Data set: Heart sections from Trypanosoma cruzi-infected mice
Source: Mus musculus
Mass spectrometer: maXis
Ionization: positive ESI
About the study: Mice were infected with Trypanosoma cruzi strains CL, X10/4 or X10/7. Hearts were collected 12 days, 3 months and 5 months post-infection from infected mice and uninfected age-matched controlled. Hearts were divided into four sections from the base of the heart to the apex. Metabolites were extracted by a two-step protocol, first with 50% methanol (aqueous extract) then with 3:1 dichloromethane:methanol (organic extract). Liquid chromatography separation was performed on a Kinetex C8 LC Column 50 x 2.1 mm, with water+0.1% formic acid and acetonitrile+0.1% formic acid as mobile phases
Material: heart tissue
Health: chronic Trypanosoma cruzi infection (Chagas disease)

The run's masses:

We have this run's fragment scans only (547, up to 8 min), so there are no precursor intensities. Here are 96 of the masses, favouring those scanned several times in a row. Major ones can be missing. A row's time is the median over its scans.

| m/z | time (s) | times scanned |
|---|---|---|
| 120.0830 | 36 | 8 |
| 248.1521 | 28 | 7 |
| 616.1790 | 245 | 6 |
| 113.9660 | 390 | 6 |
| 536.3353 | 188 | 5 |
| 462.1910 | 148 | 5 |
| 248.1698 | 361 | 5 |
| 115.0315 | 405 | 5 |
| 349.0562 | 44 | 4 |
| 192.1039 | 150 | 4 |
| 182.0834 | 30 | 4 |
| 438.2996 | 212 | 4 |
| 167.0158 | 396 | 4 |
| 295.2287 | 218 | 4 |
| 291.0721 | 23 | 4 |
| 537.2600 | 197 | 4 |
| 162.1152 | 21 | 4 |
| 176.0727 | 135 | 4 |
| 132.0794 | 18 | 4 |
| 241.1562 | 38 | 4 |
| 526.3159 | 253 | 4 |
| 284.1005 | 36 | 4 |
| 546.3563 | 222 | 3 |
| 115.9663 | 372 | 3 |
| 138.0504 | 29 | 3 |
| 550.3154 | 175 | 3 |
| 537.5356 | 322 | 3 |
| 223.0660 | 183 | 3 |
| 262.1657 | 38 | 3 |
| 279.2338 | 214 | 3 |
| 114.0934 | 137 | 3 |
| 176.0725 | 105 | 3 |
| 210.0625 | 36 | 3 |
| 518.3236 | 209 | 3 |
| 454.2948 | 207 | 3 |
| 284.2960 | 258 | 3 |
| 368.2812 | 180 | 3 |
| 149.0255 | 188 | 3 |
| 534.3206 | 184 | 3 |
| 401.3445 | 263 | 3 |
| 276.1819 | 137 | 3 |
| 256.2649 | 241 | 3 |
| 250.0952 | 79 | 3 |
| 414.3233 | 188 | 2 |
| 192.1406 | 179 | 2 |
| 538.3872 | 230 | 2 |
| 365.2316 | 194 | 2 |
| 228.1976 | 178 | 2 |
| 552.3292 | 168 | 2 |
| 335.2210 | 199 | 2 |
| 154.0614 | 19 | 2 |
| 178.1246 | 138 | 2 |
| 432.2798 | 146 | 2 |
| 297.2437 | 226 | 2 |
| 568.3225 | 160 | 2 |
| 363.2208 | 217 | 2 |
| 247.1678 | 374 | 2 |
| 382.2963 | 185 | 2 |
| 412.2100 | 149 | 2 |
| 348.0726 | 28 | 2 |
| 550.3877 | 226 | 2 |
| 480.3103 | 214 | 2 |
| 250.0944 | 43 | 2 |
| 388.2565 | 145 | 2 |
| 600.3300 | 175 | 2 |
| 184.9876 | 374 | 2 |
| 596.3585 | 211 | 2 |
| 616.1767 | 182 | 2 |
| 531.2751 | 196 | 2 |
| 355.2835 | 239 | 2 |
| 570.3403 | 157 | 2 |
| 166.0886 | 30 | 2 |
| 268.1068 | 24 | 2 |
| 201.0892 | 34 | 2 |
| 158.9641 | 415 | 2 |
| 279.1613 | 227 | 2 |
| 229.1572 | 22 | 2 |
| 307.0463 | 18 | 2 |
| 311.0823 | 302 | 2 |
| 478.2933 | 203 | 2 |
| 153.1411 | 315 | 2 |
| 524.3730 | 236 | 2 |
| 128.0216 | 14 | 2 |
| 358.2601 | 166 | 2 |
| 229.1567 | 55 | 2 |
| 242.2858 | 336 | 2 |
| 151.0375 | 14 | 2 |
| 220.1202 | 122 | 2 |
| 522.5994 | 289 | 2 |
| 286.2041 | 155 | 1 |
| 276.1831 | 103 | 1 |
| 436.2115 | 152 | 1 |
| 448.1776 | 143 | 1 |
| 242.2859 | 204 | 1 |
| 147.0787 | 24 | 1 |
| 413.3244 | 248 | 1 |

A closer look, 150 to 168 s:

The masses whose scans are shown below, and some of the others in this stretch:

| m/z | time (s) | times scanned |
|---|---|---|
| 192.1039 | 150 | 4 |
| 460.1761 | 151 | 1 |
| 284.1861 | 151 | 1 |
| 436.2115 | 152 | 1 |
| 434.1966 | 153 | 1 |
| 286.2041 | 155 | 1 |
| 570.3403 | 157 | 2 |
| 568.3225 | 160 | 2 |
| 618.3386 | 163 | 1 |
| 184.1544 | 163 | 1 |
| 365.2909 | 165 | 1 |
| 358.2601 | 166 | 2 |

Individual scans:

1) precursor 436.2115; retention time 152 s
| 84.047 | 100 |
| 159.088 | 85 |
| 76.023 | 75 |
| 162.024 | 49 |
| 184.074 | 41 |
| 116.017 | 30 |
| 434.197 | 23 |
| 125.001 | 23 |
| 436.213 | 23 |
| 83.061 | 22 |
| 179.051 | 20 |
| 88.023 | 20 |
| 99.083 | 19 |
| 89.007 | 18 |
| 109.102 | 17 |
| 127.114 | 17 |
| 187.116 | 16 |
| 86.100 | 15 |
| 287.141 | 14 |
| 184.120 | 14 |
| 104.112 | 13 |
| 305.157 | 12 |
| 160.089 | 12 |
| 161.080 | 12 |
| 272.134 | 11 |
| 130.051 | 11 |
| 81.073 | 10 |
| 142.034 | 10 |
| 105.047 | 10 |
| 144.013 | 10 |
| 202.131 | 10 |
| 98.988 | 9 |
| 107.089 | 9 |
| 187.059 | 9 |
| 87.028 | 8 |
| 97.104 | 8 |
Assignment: Small ions: 109.102 C8H13+, 83.061 C4H7N2+.

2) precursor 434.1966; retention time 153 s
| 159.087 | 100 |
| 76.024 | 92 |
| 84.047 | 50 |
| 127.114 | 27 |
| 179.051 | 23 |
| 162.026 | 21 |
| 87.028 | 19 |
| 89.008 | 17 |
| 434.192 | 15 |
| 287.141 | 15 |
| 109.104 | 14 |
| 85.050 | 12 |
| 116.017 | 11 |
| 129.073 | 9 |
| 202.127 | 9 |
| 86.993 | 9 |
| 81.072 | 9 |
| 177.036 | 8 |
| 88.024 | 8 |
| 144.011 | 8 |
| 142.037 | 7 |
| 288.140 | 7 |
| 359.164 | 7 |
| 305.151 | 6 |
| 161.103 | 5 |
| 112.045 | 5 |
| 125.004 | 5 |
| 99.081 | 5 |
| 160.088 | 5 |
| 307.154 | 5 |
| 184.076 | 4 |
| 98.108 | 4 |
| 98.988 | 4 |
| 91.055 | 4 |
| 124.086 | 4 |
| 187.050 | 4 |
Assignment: Composition C18H32N3O7S+; not identified further. This scan alone may not settle the call. Some main peaks are unassigned, so the spectrum may be mixed.

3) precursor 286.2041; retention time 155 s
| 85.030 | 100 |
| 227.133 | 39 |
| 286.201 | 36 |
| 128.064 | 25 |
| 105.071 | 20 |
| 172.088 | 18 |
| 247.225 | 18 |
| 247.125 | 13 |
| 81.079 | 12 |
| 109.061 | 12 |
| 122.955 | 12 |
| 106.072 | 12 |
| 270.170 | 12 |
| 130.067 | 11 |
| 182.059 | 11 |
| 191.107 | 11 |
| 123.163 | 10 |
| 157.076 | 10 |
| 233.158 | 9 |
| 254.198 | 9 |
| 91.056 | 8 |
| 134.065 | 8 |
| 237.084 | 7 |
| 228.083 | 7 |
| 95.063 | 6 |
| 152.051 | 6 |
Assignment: Composition C15H28NO4+; not identified further. This scan alone may not settle the call. Some main peaks are unassigned, so the spectrum may be mixed.

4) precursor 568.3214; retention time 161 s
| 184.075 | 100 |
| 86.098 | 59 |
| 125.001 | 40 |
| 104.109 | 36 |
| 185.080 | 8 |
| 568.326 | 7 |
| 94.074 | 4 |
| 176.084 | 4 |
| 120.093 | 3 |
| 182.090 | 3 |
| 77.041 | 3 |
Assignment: Tentatively the lipid PC 18:1;O2 (C26H50NO10P, [M+H]+).
Fragment ions:
  86.098 C5H12N+
  125.001 C2H6O4P+

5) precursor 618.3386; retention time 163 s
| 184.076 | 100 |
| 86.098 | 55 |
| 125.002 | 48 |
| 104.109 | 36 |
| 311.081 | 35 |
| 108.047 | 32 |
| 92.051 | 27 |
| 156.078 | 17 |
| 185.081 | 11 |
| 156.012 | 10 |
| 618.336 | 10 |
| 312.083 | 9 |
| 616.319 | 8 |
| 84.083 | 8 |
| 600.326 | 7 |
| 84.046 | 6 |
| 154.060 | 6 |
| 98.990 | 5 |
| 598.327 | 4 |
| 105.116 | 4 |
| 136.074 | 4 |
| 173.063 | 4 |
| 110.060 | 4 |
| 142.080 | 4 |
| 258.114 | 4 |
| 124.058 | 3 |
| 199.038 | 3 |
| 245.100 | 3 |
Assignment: Tentatively the lipid PC 22:4;O2 (C30H52NO10P, [M+H]+).
Fragment ions:
  84.046 C4H6NO+
  92.051 C6H6N+
  104.109 C5H14NO+
  136.074 C8H10NO+
  156.078 C4H15NO3P+
  184.076 C12H10NO+
  311.081 C18H16O3P+
  600.326 C30H51NO9P+ (loss of H2O)
  618.336 C30H53NO10P+ (precursor)

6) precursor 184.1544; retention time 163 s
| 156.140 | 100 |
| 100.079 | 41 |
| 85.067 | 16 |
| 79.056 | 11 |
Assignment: Likely inorganic or metal-containing ion. This scan alone may not settle the call.

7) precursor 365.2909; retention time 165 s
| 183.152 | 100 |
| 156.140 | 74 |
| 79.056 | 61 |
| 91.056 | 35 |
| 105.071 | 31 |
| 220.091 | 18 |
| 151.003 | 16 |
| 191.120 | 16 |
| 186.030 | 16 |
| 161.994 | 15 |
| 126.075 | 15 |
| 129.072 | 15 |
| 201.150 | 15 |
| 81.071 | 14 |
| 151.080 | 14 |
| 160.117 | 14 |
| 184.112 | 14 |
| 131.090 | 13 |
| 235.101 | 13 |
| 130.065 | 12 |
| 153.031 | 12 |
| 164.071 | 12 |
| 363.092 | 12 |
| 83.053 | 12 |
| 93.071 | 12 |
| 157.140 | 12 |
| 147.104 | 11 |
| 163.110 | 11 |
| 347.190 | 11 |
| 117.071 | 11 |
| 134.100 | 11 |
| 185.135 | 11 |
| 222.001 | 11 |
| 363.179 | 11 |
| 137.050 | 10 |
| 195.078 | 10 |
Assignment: Composition C20H37N4O2+; not identified further. This scan alone may not settle the call. Some main peaks are unassigned, so the spectrum may be mixed.

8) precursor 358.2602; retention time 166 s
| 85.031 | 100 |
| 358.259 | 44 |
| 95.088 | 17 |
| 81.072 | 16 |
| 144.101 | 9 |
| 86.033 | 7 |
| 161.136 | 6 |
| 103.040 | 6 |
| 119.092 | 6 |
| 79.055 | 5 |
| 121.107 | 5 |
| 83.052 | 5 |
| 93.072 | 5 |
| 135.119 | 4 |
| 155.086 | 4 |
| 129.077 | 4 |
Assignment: Ion formula probably C19H36NO5+. This scan alone may not settle the call. Some main peaks are unassigned, so the spectrum may be mixed.

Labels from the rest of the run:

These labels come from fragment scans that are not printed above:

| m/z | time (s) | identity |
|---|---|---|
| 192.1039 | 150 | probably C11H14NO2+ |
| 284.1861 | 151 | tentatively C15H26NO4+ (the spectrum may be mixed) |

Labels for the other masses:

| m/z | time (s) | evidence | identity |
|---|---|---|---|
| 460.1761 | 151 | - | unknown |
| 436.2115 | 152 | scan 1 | unknown |
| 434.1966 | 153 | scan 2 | probably C18H32N3O7S+ (the spectrum may be mixed) |
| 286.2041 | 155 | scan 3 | probably C15H28NO4+ (the spectrum may be mixed) |
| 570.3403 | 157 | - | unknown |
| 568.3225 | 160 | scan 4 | tentatively PC 18:1;O2, C26H50NO10P [M+H]+ |
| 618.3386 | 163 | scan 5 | tentatively PC 22:4;O2, C30H52NO10P [M+H]+ |
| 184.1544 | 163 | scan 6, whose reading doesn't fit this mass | unknown |
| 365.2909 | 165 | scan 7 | probably C20H37N4O2+ (the spectrum may be mixed) |
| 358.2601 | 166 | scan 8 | tentatively C19H36NO5+ (the spectrum may be mixed) |